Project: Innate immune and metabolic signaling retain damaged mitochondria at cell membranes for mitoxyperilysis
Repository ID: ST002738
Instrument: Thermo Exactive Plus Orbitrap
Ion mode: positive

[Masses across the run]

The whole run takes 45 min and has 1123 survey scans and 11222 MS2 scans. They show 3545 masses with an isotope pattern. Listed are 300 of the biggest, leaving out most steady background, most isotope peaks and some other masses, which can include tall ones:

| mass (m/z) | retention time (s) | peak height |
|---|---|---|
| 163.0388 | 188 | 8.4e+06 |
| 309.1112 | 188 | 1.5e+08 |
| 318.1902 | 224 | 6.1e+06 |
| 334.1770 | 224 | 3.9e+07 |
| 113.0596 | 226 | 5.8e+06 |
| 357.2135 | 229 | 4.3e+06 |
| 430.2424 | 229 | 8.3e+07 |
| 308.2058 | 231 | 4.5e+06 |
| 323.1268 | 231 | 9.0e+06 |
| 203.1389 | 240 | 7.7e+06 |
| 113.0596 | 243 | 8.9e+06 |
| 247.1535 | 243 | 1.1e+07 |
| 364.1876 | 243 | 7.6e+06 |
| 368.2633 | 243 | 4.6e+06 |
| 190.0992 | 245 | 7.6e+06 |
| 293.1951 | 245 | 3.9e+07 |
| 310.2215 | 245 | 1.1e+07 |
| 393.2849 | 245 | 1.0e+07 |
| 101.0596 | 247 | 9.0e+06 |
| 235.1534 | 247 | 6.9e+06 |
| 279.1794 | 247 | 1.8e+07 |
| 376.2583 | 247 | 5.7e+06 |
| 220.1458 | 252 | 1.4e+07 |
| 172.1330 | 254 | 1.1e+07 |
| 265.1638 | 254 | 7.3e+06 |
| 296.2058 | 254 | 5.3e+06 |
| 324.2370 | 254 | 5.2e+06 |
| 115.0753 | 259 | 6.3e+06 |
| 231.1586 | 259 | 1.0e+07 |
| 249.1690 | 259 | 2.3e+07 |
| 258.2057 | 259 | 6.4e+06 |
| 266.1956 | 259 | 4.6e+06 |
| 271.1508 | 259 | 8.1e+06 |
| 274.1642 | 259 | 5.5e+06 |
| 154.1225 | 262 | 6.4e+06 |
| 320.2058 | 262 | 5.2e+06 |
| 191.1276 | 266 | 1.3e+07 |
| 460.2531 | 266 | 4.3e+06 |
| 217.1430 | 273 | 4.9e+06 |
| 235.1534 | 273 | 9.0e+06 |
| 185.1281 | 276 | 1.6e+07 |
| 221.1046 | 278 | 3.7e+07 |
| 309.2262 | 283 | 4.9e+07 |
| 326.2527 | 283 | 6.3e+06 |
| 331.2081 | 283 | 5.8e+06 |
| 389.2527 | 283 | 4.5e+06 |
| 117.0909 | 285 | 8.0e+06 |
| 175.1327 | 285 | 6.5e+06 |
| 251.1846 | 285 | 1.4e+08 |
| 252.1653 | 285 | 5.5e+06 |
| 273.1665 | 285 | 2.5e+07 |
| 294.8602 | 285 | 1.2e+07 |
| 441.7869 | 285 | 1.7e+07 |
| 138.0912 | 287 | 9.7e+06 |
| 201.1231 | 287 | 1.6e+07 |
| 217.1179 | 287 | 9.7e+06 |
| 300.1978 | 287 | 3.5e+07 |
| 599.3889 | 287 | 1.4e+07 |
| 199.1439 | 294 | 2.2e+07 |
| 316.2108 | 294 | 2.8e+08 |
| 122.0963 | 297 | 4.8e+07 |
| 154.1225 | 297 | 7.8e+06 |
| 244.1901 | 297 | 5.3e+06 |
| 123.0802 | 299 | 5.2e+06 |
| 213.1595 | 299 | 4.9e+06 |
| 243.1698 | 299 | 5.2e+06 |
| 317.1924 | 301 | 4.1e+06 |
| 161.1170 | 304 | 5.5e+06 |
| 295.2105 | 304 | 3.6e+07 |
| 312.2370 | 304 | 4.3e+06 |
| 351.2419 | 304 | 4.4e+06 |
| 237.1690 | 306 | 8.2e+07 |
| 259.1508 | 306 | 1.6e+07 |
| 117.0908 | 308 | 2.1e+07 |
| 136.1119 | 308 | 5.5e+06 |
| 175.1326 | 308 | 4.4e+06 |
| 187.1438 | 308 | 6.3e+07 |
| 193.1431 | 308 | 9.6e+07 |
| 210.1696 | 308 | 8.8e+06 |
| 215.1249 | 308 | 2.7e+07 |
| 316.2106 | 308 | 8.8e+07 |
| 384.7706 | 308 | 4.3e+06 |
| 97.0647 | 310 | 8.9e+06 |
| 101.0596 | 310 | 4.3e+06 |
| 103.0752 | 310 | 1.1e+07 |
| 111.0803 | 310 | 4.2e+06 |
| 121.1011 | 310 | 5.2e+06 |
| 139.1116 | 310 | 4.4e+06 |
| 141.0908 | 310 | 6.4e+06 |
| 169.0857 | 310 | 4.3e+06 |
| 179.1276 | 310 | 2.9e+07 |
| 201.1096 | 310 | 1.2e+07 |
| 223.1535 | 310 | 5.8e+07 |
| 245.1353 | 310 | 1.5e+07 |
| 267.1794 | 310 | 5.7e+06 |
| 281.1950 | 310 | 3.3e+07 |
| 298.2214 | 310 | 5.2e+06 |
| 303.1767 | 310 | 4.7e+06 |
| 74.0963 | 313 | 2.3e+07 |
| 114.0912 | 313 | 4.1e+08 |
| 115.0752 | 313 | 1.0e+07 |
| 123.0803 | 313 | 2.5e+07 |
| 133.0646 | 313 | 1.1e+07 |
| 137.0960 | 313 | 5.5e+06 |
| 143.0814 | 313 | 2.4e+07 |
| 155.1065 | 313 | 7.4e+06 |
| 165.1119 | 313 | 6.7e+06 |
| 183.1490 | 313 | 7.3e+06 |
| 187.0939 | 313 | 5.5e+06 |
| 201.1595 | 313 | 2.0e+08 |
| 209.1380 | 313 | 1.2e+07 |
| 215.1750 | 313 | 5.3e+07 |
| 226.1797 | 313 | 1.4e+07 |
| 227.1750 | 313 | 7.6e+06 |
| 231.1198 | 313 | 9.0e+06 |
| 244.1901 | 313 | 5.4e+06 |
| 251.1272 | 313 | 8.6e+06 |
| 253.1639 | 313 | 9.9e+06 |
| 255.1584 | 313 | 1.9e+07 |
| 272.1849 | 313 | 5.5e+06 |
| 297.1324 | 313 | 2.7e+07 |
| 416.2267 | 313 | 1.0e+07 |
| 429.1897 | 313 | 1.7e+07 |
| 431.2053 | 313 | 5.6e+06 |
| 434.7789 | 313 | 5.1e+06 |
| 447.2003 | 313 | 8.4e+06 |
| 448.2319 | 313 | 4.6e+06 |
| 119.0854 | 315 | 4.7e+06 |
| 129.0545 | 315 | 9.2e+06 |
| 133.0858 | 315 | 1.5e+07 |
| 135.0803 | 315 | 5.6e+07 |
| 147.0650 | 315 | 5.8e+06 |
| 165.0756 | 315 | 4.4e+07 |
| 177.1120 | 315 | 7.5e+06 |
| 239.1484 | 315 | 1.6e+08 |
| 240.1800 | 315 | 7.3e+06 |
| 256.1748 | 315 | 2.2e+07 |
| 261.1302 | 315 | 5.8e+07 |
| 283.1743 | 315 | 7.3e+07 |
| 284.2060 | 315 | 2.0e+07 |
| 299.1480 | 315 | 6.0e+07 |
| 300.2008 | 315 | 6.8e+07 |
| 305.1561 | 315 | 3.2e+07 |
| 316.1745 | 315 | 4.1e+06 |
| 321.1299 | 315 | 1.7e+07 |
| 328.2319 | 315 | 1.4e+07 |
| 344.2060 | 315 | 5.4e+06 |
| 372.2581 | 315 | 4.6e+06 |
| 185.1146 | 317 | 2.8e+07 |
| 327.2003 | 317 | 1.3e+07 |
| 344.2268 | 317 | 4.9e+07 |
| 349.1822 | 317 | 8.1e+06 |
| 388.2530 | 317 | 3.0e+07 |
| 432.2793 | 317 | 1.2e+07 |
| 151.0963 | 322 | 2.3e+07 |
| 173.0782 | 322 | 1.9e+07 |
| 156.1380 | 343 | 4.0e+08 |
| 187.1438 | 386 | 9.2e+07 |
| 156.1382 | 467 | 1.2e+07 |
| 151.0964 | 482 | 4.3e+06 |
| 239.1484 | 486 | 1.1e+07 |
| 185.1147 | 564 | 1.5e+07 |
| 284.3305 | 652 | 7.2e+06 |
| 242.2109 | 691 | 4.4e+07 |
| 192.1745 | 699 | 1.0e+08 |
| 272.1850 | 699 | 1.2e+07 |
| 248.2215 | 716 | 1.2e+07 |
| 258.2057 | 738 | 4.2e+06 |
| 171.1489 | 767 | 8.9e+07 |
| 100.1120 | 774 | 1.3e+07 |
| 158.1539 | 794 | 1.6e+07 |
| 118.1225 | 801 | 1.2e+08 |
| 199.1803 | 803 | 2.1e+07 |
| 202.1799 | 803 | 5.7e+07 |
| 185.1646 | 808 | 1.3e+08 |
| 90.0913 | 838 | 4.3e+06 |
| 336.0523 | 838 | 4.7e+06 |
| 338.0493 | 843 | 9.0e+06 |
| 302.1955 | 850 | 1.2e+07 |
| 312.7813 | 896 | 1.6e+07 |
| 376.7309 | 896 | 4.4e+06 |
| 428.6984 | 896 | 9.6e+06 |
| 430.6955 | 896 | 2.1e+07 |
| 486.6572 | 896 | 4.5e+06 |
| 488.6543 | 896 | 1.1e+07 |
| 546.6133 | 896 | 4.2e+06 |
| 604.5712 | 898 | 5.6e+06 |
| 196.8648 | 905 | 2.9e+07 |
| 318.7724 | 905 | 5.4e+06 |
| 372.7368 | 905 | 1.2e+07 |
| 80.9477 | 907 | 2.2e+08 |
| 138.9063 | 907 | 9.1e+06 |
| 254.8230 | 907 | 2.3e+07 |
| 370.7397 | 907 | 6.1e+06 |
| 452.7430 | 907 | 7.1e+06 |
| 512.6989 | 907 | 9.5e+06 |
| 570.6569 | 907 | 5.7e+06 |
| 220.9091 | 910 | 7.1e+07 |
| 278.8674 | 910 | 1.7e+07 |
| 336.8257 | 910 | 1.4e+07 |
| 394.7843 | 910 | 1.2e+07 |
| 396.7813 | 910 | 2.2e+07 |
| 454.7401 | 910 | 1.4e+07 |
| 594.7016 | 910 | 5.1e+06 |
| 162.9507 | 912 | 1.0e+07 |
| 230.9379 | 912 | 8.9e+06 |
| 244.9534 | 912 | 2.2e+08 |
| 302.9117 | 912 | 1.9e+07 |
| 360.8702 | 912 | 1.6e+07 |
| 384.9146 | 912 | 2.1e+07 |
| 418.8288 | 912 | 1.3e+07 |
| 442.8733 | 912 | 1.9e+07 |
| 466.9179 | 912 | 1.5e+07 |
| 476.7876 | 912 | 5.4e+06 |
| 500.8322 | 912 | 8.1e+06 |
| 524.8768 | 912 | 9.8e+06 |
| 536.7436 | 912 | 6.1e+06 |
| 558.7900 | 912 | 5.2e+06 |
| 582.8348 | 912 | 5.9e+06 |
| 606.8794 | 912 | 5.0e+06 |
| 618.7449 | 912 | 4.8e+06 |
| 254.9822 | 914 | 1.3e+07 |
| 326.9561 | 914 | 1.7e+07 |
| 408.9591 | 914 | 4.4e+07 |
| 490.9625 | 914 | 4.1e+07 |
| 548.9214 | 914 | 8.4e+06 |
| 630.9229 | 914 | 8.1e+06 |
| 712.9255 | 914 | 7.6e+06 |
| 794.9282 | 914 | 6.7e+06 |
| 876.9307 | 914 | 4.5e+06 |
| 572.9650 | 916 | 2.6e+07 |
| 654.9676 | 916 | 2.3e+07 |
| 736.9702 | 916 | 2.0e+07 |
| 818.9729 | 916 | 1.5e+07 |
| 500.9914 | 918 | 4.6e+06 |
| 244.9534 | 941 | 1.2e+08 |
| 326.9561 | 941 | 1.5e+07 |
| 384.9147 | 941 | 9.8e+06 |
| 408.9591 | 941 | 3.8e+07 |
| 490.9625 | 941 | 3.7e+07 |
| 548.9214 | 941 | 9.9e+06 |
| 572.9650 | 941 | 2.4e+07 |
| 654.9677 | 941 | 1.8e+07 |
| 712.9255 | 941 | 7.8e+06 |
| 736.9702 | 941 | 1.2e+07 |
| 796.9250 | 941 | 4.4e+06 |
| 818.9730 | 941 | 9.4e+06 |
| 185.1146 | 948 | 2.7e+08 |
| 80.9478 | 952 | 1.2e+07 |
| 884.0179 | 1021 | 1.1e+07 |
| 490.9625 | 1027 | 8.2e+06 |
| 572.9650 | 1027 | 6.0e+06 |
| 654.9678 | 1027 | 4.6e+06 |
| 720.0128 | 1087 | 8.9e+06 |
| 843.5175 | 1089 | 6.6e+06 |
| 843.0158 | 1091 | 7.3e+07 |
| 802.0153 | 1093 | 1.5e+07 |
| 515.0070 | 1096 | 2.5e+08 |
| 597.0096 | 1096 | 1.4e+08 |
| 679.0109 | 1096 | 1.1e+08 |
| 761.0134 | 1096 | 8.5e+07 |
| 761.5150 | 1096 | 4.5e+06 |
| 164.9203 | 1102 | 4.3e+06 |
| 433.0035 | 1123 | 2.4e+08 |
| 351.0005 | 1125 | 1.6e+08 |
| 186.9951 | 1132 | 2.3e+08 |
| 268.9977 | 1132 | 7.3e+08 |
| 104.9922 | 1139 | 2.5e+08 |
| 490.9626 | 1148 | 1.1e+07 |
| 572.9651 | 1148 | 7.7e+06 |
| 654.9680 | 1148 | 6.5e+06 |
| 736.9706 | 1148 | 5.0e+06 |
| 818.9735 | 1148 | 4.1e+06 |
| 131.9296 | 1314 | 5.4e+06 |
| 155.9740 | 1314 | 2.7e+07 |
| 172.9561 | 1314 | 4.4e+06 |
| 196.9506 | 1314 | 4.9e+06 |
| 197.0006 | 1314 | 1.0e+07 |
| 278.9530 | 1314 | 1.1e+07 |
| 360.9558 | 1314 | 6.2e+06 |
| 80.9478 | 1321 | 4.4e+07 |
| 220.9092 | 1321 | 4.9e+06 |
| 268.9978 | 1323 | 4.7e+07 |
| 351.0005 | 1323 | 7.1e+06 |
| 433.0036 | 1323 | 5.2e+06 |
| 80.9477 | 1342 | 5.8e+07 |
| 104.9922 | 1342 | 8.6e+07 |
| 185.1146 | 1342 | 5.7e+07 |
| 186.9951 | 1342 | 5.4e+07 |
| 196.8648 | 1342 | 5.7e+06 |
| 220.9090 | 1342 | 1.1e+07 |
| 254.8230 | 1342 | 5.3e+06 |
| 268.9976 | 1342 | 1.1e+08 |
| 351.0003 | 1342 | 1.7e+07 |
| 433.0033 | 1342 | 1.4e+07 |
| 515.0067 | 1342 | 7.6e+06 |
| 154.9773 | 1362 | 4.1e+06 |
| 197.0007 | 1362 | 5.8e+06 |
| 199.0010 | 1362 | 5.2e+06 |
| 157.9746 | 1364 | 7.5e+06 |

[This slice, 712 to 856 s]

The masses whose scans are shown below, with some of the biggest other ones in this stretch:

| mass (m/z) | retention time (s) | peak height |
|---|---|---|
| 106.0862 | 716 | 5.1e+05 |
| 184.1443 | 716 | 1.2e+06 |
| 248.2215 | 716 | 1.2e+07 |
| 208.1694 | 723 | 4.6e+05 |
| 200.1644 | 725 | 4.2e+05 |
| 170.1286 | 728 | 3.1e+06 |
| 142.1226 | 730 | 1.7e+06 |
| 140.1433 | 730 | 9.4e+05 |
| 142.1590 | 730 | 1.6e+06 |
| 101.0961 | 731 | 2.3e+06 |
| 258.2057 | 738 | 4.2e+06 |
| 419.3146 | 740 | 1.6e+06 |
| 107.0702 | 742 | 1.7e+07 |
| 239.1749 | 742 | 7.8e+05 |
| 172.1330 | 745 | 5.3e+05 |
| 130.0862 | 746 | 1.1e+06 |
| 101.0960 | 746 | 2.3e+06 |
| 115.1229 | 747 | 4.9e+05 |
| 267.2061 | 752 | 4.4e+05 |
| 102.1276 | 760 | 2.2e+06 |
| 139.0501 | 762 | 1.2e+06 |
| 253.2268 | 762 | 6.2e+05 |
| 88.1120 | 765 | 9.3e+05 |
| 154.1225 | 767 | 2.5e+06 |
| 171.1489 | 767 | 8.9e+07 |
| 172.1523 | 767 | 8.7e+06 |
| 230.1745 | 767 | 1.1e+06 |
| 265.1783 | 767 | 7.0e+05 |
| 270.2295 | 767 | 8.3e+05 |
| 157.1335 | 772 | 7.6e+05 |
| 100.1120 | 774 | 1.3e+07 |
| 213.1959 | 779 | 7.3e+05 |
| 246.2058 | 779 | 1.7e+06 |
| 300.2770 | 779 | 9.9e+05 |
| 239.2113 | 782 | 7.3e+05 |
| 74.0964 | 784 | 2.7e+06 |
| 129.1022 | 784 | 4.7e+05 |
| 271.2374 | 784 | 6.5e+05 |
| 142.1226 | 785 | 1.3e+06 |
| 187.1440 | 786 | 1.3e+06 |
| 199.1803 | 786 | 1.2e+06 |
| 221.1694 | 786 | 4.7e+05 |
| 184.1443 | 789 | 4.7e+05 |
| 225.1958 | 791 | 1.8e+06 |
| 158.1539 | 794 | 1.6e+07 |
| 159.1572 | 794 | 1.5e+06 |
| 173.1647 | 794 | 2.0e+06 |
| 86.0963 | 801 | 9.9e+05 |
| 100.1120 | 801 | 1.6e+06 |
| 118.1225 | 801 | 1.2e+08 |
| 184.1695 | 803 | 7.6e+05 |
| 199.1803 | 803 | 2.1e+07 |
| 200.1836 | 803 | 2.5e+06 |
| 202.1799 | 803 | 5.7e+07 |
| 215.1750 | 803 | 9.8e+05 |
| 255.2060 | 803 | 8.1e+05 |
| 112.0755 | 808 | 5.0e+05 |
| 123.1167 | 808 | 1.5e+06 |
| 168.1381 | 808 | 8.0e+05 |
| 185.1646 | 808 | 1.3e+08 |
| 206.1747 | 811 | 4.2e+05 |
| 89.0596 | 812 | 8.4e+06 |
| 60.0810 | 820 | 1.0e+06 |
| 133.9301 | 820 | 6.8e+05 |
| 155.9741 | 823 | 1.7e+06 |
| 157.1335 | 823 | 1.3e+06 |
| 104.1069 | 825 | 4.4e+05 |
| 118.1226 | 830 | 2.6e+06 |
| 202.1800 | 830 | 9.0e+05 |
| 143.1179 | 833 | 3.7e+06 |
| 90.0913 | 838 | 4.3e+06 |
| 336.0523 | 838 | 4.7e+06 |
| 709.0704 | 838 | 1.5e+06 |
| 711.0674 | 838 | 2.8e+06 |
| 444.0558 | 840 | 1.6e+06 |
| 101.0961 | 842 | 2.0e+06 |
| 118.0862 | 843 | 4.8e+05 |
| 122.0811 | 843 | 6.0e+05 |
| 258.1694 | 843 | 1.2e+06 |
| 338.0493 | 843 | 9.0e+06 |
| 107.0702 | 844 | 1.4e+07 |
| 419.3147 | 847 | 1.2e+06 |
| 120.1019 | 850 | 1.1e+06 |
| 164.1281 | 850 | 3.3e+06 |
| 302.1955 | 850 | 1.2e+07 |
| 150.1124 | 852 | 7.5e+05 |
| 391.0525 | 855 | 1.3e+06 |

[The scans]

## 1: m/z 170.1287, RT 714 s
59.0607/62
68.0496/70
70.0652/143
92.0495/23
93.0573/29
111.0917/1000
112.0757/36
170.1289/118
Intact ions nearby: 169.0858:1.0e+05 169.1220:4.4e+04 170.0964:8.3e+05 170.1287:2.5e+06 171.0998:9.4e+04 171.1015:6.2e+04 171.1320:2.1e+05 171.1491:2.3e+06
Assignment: The ion is C8H16N3O+. Confidence 0.96.

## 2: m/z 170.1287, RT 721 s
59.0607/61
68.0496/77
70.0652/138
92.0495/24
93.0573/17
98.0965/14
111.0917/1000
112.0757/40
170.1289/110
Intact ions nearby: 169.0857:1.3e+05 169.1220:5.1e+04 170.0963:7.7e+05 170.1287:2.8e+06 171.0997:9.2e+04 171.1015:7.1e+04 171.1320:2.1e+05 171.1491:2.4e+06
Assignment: The ion is C8H16N3O+. Confidence 0.96.

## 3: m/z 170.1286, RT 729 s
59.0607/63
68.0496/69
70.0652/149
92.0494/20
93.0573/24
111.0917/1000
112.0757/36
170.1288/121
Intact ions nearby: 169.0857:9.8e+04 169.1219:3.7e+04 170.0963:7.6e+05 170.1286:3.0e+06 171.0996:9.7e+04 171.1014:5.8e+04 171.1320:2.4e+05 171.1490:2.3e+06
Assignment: Assigned ions: 111.0917 C6H11N2+, 70.0652 C4H8N+, 68.0496 C4H6N+. The ion is C8H16N3O+. Confidence 0.96.

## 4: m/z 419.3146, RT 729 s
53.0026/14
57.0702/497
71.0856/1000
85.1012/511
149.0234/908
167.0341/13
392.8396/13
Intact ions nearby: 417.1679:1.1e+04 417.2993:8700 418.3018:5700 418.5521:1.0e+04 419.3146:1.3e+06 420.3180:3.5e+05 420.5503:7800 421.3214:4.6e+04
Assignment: The ion is best explained as C26H43O4+.

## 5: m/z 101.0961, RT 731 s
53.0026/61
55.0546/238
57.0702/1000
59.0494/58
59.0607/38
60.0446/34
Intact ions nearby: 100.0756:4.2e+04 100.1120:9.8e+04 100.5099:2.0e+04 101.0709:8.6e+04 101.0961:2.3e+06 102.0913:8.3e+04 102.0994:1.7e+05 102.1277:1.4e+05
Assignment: Likely formula C6H12O ([M+H]+, ion C6H13O+). Confidence 0.91. Class: Organooxygen compounds.
Possible structures (probability):
- n-Butyl vinyl ether, C=COCCCC as [M+H]+ 9%
- 2-Butoxyethanol, CCCCOCCO as [M+H-H2O]+ 4%
- 1-ethenoxy-2-methylpropane, C=COCC(C)C as [M+H]+ 4%
- 3-methylpentanal, CCC(C)CC=O as [M+H]+ 3%
- 3,3-Dimethylbutyraldehyde, CC(C)(C)CC=O as [M+H]+ 3%
- not listed 77%

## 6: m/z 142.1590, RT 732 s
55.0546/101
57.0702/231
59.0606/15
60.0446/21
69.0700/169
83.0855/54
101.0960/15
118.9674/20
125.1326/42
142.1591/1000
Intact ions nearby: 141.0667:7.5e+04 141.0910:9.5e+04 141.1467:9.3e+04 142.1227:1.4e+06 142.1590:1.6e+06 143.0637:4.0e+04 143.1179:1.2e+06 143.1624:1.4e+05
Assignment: The ion is C9H20N+. Confidence 1.00. Class: Organonitrogen compounds.

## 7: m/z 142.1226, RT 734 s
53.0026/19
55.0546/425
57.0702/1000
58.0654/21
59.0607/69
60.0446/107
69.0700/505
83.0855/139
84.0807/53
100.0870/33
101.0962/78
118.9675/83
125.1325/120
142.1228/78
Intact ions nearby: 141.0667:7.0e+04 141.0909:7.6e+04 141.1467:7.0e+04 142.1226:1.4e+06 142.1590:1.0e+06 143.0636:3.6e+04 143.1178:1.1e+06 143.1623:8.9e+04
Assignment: Best ion formula, uncertain: C8H16NO+. Confidence 0.80.

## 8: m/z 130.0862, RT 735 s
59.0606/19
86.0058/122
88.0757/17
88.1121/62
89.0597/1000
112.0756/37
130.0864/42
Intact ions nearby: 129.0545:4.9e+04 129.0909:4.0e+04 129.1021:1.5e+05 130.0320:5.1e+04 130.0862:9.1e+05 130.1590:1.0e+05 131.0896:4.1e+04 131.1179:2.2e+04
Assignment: The ion is C6H12NO2+. Confidence 0.98.

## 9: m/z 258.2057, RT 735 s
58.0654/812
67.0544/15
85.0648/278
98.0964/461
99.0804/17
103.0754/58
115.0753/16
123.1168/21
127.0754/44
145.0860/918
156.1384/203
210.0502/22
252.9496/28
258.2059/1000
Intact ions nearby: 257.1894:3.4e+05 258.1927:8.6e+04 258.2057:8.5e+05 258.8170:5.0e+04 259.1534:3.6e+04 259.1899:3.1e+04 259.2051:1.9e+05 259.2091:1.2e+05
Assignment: Best ion formula, uncertain: C14H28NO3+. Confidence 0.80.

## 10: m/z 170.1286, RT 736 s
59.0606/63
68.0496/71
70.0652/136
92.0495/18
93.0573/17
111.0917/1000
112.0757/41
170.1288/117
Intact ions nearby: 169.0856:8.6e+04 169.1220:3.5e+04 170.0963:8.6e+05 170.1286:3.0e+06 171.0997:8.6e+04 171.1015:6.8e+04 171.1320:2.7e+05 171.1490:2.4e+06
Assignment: The ion is C8H16N3O+. Confidence 0.96.

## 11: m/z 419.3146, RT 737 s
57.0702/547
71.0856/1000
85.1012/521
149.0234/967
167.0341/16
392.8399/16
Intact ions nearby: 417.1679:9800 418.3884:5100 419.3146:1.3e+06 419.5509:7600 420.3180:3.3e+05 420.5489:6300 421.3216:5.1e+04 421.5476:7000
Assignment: Precursor ion composition C26H43O4+; no structure assigned.

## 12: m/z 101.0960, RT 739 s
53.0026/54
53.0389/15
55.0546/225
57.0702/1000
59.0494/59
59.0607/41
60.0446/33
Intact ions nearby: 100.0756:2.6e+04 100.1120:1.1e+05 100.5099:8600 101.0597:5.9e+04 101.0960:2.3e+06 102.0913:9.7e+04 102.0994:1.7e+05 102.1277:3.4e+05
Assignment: Assigned product ions: 59.0494 C3H7O+, 57.0702 C4H9+, 55.0546 C4H7+. Likely formula C6H12O ([M+H]+, ion C6H13O+). Confidence 0.91. Class: Organooxygen compounds.
Possible structures (probability):
- n-Butyl vinyl ether, C=COCCCC as [M+H]+ 9%
- 2-Butoxyethanol, CCCCOCCO as [M+H-H2O]+ 4%
- 1-ethenoxy-2-methylpropane, C=COCC(C)C as [M+H]+ 4%
- 3-methylpentanal, CCC(C)CC=O as [M+H]+ 3%
- 3,3-Dimethylbutyraldehyde, CC(C)(C)CC=O as [M+H]+ 3%
- not listed 77%

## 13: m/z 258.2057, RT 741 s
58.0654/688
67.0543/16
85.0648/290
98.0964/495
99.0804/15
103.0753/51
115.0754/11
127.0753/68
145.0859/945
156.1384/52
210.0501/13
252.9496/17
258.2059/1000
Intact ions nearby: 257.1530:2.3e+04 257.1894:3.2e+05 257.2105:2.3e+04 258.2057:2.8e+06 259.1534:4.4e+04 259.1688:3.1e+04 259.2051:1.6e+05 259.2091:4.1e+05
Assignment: Best ion formula, uncertain: C14H28NO3+. Confidence 0.80.

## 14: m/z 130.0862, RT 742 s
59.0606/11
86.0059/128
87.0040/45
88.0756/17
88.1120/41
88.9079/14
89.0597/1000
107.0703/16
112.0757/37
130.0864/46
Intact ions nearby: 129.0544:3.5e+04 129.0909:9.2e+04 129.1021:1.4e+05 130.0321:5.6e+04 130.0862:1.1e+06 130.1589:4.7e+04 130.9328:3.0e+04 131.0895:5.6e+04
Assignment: The ion is C6H12NO2+. Confidence 0.98.

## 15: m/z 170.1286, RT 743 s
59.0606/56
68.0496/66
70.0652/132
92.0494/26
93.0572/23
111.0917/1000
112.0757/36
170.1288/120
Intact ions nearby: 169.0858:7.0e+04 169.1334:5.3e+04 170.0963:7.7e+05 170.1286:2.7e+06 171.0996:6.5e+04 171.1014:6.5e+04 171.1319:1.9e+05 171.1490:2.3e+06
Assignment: The ion is C8H16N3O+. Confidence 0.96.

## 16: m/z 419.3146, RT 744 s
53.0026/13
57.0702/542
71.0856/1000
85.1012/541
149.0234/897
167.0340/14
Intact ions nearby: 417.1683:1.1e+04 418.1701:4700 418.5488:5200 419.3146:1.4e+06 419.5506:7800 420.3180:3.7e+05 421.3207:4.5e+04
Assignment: Assigned product ions: 149.0234 C8H5O3+, 71.0856 C5H11+. Precursor ion composition C26H43O4+; no structure assigned.

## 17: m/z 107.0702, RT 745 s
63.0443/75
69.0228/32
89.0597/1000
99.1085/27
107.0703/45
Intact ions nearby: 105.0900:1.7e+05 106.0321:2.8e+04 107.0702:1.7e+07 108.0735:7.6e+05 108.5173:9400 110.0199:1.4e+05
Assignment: Fragments: 89.0597 C4H9O2+, 63.0443 C2H7O2+. The ion is C4H11O3+. Confidence 1.00.
Possible structures for C4H10O3 [M+H]+ (probability):
- Diethylene glycol, OCCOCCO 11%
- 1,2,4-Butanetriol, OCCC(O)CO 6%
- not listed 83%

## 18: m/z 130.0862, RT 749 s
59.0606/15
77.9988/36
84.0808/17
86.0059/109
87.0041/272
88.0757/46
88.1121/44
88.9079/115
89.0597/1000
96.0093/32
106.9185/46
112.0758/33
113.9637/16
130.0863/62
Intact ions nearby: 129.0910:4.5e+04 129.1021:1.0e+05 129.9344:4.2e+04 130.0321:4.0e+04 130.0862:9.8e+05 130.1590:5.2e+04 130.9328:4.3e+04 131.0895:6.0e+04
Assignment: Best ion formula, uncertain: C6H12NO2+. The call may need more than this one scan. Confidence 0.83.

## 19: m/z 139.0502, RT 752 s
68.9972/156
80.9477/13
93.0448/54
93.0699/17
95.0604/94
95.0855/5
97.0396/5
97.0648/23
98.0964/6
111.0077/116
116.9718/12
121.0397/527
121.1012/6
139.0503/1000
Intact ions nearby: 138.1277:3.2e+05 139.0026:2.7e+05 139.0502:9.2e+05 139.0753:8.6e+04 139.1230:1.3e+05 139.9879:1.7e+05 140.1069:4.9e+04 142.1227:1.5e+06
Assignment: Fragment formulas: 121.0397 C6H5N2O+, 68.9972 C3HO2+. [M+H]+ of C6H6N2O2; best candidate, uncertain: Urocanic acid, O=C(O)C=Cc1cnc[nH]1. Confidence 0.69.
Possible structures for C6H6N2O2 [M+H]+ (probability):
- Urocanic acid, O=C(O)C=Cc1cnc[nH]1 69%
- 2-(1H-pyrimidin-6-ylidene)acetic acid, O=C(O)C=C1C=CN=CN1 8%
- not listed 23%

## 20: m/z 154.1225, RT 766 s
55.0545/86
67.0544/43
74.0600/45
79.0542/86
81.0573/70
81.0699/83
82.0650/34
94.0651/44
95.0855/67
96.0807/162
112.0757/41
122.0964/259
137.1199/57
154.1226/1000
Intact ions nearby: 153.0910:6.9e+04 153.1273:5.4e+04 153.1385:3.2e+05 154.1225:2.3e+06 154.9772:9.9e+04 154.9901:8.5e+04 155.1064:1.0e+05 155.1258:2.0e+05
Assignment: Likely formula C9H15NO ([M+H]+, ion C9H16NO+). Confidence 0.85.

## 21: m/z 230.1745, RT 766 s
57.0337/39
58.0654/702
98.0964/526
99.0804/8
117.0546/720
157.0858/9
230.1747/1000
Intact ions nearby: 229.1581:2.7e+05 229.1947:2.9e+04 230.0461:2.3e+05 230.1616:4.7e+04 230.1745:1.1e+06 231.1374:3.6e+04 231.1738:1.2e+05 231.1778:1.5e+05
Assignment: The ion is C12H24NO3+. Confidence 0.96.

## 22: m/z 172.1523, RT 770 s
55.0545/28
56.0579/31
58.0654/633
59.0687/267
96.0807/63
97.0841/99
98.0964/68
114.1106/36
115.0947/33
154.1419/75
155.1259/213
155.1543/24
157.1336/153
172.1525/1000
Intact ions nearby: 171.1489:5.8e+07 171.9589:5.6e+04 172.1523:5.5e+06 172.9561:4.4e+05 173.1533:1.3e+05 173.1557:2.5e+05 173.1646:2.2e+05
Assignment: Likely formula C9H18N2O ([M+H]+, ion C9H19N2O+). What was isolated is the M+1 isotope of that ion. Confidence 0.91.

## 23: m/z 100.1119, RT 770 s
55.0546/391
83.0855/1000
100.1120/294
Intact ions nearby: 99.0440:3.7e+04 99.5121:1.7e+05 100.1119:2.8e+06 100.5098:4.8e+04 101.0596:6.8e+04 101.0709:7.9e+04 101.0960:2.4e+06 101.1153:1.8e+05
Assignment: Peaks explained: 83.0855 C6H11+, 55.0546 C4H7+. The ion is C6H14N+. Confidence 1.00.

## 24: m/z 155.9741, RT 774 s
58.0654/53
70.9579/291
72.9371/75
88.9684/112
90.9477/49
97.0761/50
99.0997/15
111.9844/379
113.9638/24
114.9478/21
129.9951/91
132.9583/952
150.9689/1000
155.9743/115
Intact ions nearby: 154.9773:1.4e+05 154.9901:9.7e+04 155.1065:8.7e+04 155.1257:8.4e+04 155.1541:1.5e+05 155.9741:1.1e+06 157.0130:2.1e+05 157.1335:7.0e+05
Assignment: Likely inorganic or metal-containing ion. Confidence 0.80.

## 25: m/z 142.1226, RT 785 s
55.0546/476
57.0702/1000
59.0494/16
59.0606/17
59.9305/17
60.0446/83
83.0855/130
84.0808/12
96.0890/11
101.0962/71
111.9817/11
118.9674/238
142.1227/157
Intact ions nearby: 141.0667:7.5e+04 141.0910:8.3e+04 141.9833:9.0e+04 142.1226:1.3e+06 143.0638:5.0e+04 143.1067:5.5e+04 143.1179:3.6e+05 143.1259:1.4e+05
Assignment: Peaks explained: 57.0702 C4H9+, 55.0546 C4H7+. Best ion formula, uncertain: C8H16NO+. Confidence 0.80.

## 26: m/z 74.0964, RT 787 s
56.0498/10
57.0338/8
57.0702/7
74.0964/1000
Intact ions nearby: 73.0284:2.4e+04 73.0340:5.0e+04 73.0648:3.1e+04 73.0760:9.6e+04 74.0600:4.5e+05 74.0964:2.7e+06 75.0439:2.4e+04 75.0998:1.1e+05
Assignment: The ion is C4H12N+.

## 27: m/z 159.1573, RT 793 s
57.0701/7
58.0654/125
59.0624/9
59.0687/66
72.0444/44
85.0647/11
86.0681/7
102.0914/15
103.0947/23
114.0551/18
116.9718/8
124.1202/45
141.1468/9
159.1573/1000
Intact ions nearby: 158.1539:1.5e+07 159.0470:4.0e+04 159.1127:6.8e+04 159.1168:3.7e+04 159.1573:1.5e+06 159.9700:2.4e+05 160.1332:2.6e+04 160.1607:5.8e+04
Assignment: [M+H]+ of C9H19NO; best candidate, uncertain: 2,2,6,6-Tetramethyl-4-piperidinol, CC1(C)CC(O)CC(C)(C)N1. What was isolated is the M+1 isotope of that ion. Confidence 0.69.

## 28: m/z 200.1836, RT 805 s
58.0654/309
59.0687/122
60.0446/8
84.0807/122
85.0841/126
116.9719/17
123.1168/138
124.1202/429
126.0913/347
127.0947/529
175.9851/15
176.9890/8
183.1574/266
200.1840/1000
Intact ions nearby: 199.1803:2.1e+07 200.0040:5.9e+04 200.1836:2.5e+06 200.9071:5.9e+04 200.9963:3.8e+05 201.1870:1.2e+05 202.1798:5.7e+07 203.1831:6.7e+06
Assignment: The ion is C11H23N2O+. What was isolated is the M+1 isotope of that ion.

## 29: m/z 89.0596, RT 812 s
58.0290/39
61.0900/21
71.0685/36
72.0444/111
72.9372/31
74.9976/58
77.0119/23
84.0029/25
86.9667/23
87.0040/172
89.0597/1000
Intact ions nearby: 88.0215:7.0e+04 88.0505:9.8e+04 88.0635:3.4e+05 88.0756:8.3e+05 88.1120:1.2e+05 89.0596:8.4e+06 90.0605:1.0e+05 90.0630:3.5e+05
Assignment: Best ion formula, uncertain: C4H9O2+. This ion alone may not settle the call.

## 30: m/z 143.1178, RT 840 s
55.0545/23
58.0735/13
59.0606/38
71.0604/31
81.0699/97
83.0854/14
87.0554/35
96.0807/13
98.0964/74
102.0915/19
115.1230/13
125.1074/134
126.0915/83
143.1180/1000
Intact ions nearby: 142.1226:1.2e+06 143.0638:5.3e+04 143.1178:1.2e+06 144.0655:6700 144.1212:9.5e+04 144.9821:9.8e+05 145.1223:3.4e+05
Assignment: The ion is C7H15N2O+. Confidence 0.99.

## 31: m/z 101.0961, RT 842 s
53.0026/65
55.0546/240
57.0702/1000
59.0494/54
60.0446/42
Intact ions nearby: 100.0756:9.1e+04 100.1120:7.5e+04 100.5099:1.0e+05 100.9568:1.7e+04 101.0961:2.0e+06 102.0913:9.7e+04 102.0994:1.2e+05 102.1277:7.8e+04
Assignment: Peaks explained: 59.0494 C3H7O+, 57.0702 C4H9+, 55.0546 C4H7+. Likely formula C6H12O ([M+H]+, ion C6H13O+). Confidence 0.90. Class: Organooxygen compounds.
Possible structures (probability):
- n-Butyl vinyl ether, C=COCCCC as [M+H]+ 9%
- 2-Butoxyethanol, CCCCOCCO as [M+H-H2O]+ 4%
- 1-ethenoxy-2-methylpropane, C=COCC(C)C as [M+H]+ 4%
- 3-methylpentanal, CCC(C)CC=O as [M+H]+ 3%
- 3,3-Dimethylbutyraldehyde, CC(C)(C)CC=O as [M+H]+ 3%
- not listed 77%

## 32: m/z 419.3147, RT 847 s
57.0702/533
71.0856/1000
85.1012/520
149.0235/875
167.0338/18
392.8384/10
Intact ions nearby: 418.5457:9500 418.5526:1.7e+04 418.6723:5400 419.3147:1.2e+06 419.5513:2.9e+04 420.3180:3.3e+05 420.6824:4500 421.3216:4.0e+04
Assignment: The ion is best explained as C26H43O4+.

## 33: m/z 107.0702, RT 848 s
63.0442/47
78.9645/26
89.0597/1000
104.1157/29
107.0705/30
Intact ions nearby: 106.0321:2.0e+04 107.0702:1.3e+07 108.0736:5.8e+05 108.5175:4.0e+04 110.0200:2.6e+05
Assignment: Fragments: 89.0597 C4H9O2+, 63.0442 C2H7O2+. The ion is C4H11O3+. Confidence 1.00.
Possible structures for C4H10O3 [M+H]+ (probability):
- Diethylene glycol, OCCOCCO 11%
- 1,2,4-Butanetriol, OCCC(O)CO 6%
- not listed 83%

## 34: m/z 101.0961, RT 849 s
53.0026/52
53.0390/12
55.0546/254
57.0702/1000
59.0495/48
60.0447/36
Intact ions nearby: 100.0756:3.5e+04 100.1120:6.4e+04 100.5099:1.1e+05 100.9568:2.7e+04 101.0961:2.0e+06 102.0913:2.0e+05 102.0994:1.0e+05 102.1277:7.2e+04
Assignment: Likely formula C6H12O ([M+H]+, ion C6H13O+). Confidence 0.90. Class: Organooxygen compounds.
Possible structures (probability):
- n-Butyl vinyl ether, C=COCCCC as [M+H]+ 9%
- 2-Butoxyethanol, CCCCOCCO as [M+H-H2O]+ 4%
- 1-ethenoxy-2-methylpropane, C=COCC(C)C as [M+H]+ 4%
- 3-methylpentanal, CCC(C)CC=O as [M+H]+ 3%
- 3,3-Dimethylbutyraldehyde, CC(C)(C)CC=O as [M+H]+ 3%
- not listed 77%

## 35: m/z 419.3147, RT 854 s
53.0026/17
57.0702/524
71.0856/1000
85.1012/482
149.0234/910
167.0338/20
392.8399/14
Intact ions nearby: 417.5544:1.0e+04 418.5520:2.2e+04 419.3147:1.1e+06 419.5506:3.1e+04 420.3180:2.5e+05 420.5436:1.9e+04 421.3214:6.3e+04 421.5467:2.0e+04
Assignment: The ion is best explained as C26H43O4+.

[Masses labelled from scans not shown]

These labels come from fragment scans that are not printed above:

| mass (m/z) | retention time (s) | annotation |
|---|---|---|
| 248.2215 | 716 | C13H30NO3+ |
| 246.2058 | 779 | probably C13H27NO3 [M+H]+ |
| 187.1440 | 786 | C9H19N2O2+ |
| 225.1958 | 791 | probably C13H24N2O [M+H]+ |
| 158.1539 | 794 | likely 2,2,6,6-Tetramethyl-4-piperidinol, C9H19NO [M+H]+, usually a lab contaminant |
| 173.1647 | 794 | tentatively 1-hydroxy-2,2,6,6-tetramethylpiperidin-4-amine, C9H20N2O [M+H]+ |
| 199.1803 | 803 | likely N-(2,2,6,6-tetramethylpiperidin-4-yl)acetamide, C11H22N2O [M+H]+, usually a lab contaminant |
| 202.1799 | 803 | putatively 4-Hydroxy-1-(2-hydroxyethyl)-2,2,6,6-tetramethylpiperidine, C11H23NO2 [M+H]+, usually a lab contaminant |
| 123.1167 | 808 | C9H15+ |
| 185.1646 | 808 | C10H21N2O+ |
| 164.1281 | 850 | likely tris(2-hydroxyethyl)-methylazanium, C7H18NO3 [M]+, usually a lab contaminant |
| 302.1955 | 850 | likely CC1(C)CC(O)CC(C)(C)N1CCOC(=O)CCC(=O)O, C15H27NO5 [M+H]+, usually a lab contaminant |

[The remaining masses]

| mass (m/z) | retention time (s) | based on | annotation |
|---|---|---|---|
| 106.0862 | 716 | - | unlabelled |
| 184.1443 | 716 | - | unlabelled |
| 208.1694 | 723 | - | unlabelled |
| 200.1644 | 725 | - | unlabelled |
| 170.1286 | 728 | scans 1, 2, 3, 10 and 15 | C8H16N3O+ |
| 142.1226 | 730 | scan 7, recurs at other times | tentatively C8H16NO+ (perhaps background, or a peak's tail) |
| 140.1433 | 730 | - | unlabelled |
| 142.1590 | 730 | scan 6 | C9H20N+ |
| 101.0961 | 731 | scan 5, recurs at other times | probably C6H12O [M+H]+ (perhaps background, or a peak's tail) |
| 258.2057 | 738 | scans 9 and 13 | tentatively C14H28NO3+ |
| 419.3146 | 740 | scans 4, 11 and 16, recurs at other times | C26H43O4+ (perhaps background, or a peak's tail) |
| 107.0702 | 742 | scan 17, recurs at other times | C4H11O3+ (perhaps background, or a peak's tail) |
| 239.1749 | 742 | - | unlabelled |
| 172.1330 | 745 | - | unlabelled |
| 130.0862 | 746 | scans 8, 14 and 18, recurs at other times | C6H12NO2+ (perhaps background, or a peak's tail) |
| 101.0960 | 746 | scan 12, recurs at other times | probably C6H12O [M+H]+ (perhaps background, or a peak's tail) |
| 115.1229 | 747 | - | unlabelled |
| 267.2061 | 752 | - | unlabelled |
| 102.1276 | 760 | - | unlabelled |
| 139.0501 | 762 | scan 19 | tentatively Urocanic acid, C6H6N2O2 [M+H]+ |
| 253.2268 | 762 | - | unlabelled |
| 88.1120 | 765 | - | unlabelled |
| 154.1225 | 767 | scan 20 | probably C9H15NO [M+H]+ |
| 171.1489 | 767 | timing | probably [M+NH4]+ of the molecule that gives 154.1225 (C9H15NO) |
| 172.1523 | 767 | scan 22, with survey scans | probably an isotope peak of 171.1489 |
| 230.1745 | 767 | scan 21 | C12H24NO3+ |
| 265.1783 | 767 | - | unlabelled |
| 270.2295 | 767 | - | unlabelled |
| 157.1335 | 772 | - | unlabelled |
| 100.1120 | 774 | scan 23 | C6H14N+ |
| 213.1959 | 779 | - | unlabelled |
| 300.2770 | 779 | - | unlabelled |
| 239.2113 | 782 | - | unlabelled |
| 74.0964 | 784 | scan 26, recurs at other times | probably C4H12N+ (perhaps background, or a peak's tail) |
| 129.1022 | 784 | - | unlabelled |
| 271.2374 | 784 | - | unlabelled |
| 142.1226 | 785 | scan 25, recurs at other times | tentatively C8H16NO+ (perhaps background, or a peak's tail) |
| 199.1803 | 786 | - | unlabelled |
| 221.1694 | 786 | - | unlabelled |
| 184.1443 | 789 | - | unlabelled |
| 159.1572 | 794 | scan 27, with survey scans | probably an isotope peak of 158.1539 |
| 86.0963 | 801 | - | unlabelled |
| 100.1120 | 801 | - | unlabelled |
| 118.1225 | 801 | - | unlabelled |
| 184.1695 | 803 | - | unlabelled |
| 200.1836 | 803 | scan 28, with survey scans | probably an isotope peak of 199.1803 |
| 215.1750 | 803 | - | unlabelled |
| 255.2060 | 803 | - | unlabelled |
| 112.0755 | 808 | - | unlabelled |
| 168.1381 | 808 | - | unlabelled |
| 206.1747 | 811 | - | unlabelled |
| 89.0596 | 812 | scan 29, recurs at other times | tentatively C4H9O2+ (perhaps background, or a peak's tail) |
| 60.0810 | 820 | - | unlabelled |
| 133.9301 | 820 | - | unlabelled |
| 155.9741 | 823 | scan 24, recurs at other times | probably an inorganic or metal-containing ion (perhaps background, or a peak's tail) |
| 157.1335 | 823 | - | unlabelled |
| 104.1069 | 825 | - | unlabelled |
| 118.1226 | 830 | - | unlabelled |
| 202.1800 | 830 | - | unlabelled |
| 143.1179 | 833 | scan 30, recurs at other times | C7H15N2O+ (perhaps background, or a peak's tail) |
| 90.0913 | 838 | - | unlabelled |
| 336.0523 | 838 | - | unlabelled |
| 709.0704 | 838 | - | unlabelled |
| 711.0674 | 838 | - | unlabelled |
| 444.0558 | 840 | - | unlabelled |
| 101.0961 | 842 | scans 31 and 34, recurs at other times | probably C6H12O [M+H]+ (perhaps background, or a peak's tail) |
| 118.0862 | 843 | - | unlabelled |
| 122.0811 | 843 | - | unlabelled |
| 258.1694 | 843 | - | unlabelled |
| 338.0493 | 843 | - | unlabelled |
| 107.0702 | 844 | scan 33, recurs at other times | C4H11O3+ (perhaps background, or a peak's tail) |
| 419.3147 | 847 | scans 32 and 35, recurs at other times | C26H43O4+ (perhaps background, or a peak's tail) |
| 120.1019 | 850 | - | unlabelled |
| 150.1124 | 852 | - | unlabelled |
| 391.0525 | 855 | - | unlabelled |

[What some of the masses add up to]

- At 767 s, 2 masses probably come from one molecule, C9H15NO: 154.1225 [M+H]+ and 171.1489 [M+NH4]+.